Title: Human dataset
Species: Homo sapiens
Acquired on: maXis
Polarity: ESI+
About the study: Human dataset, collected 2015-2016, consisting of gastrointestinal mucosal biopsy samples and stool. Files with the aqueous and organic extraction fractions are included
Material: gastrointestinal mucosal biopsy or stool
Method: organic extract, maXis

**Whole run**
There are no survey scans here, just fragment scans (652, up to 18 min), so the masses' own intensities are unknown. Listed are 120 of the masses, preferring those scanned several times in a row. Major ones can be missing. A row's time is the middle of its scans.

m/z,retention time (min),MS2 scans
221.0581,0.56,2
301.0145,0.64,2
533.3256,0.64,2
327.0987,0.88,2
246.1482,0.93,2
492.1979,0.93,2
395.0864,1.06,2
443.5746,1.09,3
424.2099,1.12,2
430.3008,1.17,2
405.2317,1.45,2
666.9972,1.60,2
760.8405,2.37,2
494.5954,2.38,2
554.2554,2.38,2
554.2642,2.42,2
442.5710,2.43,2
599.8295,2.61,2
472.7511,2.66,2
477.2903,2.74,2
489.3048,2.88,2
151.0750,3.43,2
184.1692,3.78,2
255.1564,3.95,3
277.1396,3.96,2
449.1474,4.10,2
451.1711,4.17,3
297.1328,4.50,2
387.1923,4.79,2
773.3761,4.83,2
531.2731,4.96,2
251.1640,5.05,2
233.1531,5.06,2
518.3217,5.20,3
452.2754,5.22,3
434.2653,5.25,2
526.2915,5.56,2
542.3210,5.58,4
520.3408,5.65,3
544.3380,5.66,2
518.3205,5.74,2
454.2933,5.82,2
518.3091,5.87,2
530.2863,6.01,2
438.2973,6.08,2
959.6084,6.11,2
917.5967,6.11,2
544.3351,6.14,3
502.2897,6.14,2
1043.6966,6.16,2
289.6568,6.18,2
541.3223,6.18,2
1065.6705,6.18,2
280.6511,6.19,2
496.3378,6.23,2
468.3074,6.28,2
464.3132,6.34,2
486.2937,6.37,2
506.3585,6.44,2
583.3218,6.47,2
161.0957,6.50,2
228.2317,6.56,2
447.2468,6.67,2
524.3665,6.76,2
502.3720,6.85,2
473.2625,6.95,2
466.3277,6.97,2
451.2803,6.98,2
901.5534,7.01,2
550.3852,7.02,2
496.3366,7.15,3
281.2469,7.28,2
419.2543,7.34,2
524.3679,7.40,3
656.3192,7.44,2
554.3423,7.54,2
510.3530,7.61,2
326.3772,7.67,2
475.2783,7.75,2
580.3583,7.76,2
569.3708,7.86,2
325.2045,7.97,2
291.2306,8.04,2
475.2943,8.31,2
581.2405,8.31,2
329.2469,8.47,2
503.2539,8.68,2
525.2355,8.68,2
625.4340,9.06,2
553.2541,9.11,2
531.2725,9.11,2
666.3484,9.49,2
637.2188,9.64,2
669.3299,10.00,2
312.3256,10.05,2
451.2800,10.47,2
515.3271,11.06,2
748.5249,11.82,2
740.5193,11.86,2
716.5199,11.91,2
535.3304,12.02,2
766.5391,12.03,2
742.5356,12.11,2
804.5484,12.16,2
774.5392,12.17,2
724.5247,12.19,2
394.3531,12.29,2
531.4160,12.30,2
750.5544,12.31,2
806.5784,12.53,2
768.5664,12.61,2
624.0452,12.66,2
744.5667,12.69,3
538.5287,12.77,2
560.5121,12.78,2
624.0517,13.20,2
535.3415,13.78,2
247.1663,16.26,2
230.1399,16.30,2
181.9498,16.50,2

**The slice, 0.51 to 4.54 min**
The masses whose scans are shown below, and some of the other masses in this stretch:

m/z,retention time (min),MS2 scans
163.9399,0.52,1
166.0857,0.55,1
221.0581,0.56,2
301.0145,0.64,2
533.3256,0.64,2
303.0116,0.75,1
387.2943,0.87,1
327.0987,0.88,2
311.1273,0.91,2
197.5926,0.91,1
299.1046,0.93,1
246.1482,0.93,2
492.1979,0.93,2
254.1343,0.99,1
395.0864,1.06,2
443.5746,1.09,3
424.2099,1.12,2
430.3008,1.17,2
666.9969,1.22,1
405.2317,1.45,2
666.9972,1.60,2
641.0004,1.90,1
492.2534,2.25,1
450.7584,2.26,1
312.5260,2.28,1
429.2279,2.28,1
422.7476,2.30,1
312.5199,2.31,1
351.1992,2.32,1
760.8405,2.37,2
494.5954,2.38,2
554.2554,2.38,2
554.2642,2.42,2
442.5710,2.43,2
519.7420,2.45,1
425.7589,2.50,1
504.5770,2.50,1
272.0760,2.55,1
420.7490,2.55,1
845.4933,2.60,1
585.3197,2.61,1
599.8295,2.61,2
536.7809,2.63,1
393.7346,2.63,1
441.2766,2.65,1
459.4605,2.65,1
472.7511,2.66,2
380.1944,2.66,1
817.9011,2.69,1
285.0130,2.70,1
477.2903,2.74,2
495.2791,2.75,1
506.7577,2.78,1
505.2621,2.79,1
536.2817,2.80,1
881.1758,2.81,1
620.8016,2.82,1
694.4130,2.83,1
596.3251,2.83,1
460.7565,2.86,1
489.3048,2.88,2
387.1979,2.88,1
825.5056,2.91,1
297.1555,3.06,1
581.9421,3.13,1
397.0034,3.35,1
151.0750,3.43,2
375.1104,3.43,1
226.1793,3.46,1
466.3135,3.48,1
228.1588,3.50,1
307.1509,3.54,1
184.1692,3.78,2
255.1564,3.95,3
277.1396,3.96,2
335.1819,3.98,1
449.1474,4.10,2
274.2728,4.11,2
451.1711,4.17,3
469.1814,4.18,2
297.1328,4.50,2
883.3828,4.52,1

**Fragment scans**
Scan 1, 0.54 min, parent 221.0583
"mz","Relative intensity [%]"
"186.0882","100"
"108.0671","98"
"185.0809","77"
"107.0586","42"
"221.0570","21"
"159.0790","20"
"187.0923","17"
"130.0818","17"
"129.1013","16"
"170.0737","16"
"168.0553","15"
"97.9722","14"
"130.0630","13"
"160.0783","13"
Precursor loses HCl to 185.0809. Ion formula probably C10H10ClN4+.

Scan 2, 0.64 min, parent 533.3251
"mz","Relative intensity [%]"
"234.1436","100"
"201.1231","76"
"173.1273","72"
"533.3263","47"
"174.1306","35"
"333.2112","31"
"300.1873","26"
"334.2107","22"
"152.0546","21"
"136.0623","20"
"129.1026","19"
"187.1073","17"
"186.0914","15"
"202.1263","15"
Fragments with one fitting formula: 129.1026 C6H13N2O+.

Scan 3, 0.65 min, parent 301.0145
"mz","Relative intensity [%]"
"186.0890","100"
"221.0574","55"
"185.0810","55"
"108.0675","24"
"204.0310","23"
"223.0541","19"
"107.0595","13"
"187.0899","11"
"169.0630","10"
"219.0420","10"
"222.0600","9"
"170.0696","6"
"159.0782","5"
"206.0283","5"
Precursor loses SO3 to 221.0574. Tentative formulas, best first: C10H10ClN4O3S+ 0.18.

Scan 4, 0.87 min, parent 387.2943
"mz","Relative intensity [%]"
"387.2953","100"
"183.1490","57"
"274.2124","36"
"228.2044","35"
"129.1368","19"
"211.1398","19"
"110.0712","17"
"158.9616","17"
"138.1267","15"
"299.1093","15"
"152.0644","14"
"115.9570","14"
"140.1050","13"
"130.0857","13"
Fragments with one fitting formula: 138.1267 C9H16N+.

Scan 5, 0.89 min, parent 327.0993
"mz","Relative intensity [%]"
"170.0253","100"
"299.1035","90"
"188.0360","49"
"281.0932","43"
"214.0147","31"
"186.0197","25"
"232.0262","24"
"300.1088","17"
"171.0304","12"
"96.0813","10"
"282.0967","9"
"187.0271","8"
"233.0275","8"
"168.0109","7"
Precursor loses CO to 299.1035, CH2O2 to 281.0932. Fragments with one fitting formula: 96.0813 C6H10N+.

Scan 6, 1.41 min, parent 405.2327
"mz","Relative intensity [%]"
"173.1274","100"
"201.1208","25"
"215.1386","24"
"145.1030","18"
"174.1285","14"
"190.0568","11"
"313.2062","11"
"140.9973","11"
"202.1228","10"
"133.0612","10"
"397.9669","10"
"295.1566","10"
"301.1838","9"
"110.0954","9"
Fragments with one fitting formula: 110.0954 C7H12N+.

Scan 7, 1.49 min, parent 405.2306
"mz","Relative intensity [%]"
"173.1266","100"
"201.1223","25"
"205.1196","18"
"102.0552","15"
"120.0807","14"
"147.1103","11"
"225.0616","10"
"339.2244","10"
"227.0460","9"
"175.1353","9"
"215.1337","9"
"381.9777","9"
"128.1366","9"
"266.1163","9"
Fragments with one fitting formula: 120.0807 C8H10N+, 102.0552 C4H8NO2+.

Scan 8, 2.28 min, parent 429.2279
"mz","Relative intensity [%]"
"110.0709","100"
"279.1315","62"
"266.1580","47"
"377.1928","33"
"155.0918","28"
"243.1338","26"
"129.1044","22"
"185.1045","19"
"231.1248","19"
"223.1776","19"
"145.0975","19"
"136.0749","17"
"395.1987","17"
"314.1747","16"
Fragments with one fitting formula: 155.0918 C6H11N4O+.

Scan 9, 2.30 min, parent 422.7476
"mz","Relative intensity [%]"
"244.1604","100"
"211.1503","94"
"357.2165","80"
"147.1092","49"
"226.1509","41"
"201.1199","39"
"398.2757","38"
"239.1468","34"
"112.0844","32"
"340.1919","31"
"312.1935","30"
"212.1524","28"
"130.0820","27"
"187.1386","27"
Unassigned.

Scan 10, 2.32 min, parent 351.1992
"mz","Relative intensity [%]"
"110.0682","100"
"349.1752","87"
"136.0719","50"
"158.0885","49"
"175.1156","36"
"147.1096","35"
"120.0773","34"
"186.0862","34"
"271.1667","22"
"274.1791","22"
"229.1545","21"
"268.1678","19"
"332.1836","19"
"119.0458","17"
Unassigned.

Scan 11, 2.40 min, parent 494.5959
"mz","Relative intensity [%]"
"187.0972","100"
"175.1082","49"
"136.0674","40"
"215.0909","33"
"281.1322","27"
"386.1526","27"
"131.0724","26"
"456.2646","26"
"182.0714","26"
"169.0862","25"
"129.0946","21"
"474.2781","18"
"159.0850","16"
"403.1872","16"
Fragments with one fitting formula: 169.0862 C9H13O3+.

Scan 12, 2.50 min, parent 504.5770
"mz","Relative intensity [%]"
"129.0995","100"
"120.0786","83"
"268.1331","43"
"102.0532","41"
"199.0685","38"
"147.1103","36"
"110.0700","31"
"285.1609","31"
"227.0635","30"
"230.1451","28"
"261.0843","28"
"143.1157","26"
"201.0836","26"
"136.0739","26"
Fragments with one fitting formula: 110.0700 C5H8N3+. Possible markers: 110.0700 (histidine immonium).

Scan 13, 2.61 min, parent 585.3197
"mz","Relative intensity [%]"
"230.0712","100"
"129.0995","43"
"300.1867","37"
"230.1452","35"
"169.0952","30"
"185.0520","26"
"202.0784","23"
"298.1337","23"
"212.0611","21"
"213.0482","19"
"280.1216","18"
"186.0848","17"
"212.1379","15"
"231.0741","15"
Not annotated.

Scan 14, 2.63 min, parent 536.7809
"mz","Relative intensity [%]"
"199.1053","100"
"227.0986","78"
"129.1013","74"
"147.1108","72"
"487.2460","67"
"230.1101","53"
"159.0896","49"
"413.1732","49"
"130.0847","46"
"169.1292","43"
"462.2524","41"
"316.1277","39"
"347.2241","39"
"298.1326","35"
No confident match or formula.

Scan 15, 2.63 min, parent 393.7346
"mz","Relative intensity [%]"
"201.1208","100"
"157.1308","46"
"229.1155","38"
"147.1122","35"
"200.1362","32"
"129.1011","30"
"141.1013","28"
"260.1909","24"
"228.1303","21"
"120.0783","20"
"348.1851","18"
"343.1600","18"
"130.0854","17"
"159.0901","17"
Fragments with one fitting formula: 147.1122 C6H15N2O2+.

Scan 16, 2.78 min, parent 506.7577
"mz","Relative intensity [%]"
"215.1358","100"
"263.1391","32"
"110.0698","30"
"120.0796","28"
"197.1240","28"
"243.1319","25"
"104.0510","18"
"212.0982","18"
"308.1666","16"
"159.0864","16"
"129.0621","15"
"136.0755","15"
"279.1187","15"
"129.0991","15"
Fragments with one fitting formula: 136.0755 C8H10NO+, 120.0796 C8H10N+. Possible markers: 136.0755 (tyrosine immonium), 120.0796 (phenylalanine immonium).

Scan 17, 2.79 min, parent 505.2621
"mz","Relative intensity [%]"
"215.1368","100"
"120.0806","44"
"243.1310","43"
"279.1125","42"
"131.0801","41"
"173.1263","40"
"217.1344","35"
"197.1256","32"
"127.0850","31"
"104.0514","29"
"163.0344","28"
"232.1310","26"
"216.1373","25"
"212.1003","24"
Fragments with one fitting formula: 120.0806 C8H10N+. Possible markers: 120.0806 (phenylalanine immonium).

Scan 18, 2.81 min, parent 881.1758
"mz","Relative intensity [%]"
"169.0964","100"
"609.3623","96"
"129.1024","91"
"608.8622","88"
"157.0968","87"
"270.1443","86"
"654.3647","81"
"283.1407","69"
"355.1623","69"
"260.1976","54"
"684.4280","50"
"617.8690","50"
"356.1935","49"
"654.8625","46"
Fragments with one fitting formula: 157.0968 C7H13N2O2+, 129.1024 C6H13N2O+.

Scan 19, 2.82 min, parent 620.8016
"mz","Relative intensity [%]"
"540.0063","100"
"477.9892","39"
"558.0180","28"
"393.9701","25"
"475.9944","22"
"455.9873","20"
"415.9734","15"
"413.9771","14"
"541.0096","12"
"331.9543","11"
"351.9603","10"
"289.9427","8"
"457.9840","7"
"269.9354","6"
Likely inorganic or metal-containing ion. Confidence 0.80.

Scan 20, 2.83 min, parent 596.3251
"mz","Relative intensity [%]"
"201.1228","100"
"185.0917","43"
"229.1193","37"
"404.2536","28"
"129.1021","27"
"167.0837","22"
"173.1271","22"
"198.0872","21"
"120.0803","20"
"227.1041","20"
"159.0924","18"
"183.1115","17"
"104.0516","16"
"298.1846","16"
Fragments with one fitting formula: 129.1021 C6H13N2O+, 120.0803 C8H10N+. Possible markers: 120.0803 (phenylalanine immonium).

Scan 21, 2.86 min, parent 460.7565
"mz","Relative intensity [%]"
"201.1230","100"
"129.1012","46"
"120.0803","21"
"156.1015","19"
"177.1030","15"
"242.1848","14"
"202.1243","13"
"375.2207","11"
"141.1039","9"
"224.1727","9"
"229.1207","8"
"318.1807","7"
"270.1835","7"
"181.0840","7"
Fragments with one fitting formula: 156.1015 C8H14NO2+, 120.0803 C8H10N+. Possible markers: 120.0803 (phenylalanine immonium).

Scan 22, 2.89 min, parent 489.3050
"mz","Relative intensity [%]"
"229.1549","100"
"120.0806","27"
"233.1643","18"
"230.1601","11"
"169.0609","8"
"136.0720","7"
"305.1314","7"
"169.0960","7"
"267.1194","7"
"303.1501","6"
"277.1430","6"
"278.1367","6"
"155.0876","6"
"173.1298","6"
Assigned ions: 229.1549 C11H21N2O3+, 120.0806 C8H10N+. Ion C26H41N4O5+, likely [M+H]+ of C26H40N4O5; structure open. Confidence 0.77.

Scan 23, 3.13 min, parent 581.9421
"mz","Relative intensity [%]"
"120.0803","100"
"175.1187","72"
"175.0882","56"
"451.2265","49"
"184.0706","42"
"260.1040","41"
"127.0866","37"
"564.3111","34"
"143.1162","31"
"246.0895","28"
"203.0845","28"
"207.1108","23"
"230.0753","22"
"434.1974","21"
Fragments with one fitting formula: 127.0866 C6H11N2O+, 120.0803 C8H10N+. Possible markers: 120.0803 (phenylalanine immonium).

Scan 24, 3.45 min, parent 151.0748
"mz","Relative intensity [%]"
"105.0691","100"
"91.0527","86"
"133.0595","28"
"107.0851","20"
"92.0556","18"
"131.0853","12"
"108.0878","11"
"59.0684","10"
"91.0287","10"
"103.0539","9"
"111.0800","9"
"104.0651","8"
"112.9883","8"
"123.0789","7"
Precursor loses CO2 to 107.0851, CH2O2 to 105.0691, C2H4O2 to 91.0527. Ion formula C9H11O2+; adduct and structure open. This scan alone may not settle the call.

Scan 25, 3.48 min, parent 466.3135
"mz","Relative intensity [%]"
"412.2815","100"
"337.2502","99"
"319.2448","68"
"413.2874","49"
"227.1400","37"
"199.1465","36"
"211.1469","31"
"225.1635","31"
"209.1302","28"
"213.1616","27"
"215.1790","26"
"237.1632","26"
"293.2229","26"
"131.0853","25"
Precursor loses 3 H2O to 412.2815. [M+H]+ of C26H43NO6; probably glycocholic acid, CC(CCC(=O)NCC(=O)O)C1CCC2C3C(O)CC4CC(O)CCC4(C)C3CC(O)C12C or a near isomer.

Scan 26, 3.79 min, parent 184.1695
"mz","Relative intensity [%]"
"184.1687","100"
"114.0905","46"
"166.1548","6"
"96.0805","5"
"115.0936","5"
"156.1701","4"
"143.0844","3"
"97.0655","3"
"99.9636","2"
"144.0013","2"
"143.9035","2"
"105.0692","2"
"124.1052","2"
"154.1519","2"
Peaks explained: 114.0905 C6H12NO+, 96.0805 C6H10N+. Ion C11H22NO+, likely [M+H]+ of C11H21NO; structure open. Confidence 0.76.

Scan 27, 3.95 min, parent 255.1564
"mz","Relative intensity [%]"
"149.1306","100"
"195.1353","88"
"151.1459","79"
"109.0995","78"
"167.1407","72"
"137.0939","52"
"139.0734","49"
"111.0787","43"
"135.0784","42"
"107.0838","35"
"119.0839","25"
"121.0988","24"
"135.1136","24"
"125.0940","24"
Precursor loses C2H4O2 to 195.1353, C6H10O4 to 109.0995. Ion formula probably C12H24NaO4+. This scan alone may not settle the call. Confidence 0.78.

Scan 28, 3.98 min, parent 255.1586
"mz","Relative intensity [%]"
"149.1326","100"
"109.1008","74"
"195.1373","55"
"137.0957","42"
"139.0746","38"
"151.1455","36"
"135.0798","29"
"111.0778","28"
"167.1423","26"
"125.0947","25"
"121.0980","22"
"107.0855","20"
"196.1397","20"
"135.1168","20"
Assigned ions: 195.1373 C12H19O2+, 149.1326 C11H17+, 139.0746 C8H11O2+, 137.0957 C9H13O+, 135.0798 C9H11O+, 109.1008 C8H13+. Ion formula C14H23O4+; adduct and structure open. Confidence 0.97.

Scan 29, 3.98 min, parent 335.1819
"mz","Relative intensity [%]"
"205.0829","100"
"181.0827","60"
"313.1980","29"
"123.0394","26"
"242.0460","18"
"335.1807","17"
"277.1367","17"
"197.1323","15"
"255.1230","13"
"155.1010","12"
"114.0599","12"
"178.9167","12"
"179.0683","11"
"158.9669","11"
Peaks explained: 205.0829 C10H14NaO3+, 181.0827 C8H14NaO3+. Ion formula probably C17H28NaO5+.

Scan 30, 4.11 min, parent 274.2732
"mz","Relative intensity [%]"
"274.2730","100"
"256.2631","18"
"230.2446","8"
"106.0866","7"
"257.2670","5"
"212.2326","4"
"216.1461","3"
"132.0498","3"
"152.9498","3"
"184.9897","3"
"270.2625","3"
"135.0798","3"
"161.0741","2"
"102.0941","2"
Precursor loses H2O to 256.2631. Fragments: 256.2631 C16H34NO+, 106.0866 C4H12NO2+. Ion formula C16H36NO2+; adduct and structure open.

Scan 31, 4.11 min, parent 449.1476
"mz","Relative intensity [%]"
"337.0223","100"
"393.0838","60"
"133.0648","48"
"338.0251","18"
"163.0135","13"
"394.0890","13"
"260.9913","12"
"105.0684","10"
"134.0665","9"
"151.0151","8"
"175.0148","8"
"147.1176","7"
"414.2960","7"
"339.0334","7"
Precursor loses C4H8 to 393.0838. Ion formula probably C19H31O8P2+. This scan alone may not settle the call. Confidence 0.69.
Structure candidates for C19H30O8P2 [M+H]+, most likely first: CC(C)(C)c1ccc(OP2(=O)OCC3(COP(=O)(O)OC3)CO2)c(C(C)(C)C)c1: 32% | not listed: 68%

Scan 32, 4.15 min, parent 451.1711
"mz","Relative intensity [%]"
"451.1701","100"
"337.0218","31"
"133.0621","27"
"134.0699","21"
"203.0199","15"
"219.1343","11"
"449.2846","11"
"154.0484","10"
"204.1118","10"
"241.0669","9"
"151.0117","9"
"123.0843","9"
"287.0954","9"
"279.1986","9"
Ion formula probably C24H28NaO7+. Another ion of the same compound would help confirm this.

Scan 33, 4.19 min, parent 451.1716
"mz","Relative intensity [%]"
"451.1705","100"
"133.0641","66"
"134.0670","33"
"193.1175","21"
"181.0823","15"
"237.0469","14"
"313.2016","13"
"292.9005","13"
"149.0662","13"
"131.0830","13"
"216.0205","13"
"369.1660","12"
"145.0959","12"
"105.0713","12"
Ion formula C24H28NaO7+; adduct and structure open. Another ion of the same compound would help confirm this.

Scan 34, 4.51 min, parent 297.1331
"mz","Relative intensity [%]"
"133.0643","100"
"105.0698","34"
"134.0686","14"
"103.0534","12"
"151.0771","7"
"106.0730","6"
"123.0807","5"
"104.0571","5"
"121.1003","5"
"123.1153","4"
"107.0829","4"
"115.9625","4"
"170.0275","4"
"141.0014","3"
Ion C15H21O6+, likely [M+H]+ of C15H20O6; structure open. This scan alone may not settle the call. Confidence 0.72.

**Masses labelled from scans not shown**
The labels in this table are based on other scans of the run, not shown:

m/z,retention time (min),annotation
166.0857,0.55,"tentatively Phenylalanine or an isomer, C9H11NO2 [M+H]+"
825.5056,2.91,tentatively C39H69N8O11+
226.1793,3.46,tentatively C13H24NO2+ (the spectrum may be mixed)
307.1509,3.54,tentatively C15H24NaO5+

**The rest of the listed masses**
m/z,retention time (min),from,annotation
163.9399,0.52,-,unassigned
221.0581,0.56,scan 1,tentatively C10H10ClN4+
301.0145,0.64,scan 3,unassigned
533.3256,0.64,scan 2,unassigned
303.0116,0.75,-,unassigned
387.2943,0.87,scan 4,unassigned
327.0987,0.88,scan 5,unassigned
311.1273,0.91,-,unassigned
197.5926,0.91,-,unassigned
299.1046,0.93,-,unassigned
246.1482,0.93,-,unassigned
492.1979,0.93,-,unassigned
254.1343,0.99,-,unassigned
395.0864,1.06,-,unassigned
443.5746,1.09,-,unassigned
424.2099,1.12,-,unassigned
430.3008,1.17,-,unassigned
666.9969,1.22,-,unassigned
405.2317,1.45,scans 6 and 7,unassigned
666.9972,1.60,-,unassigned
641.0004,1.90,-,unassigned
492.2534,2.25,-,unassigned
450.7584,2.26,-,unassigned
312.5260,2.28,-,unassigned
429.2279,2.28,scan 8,unassigned
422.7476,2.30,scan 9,unassigned
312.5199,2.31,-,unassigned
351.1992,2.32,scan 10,unassigned
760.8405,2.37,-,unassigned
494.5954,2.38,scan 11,unassigned
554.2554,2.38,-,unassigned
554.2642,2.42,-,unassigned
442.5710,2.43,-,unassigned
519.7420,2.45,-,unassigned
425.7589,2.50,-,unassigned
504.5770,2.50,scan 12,unassigned
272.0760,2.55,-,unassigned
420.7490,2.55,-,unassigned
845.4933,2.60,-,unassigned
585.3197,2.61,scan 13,unassigned
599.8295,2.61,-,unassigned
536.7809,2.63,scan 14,unassigned
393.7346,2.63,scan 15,unassigned
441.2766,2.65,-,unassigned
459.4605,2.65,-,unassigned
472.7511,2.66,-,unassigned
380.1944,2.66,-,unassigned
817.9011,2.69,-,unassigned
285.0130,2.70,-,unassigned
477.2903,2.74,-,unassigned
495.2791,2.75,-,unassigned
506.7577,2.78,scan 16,unassigned
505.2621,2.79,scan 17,unassigned
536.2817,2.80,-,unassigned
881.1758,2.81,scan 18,unassigned
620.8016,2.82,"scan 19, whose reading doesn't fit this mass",unassigned
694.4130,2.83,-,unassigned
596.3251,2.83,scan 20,unassigned
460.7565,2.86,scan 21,unassigned
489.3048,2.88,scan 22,probably C26H40N4O5 [M+H]+
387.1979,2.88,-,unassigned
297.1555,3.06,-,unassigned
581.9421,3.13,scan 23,unassigned
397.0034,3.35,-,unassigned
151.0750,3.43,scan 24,probably C9H11O2+
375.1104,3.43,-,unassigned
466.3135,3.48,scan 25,"likely glycocholic acid or an isomer, C26H43NO6 [M+H]+"
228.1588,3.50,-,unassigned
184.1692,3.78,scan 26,probably C11H21NO [M+H]+
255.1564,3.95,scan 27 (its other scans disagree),tentatively C12H24NaO4+
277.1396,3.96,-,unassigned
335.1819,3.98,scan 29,tentatively C17H28NaO5+
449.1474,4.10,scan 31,tentatively C19H31O8P2+
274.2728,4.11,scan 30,probably C16H36NO2+
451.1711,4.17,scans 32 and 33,tentatively C24H28NaO7+
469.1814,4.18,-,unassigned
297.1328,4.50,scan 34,probably C15H20O6 [M+H]+
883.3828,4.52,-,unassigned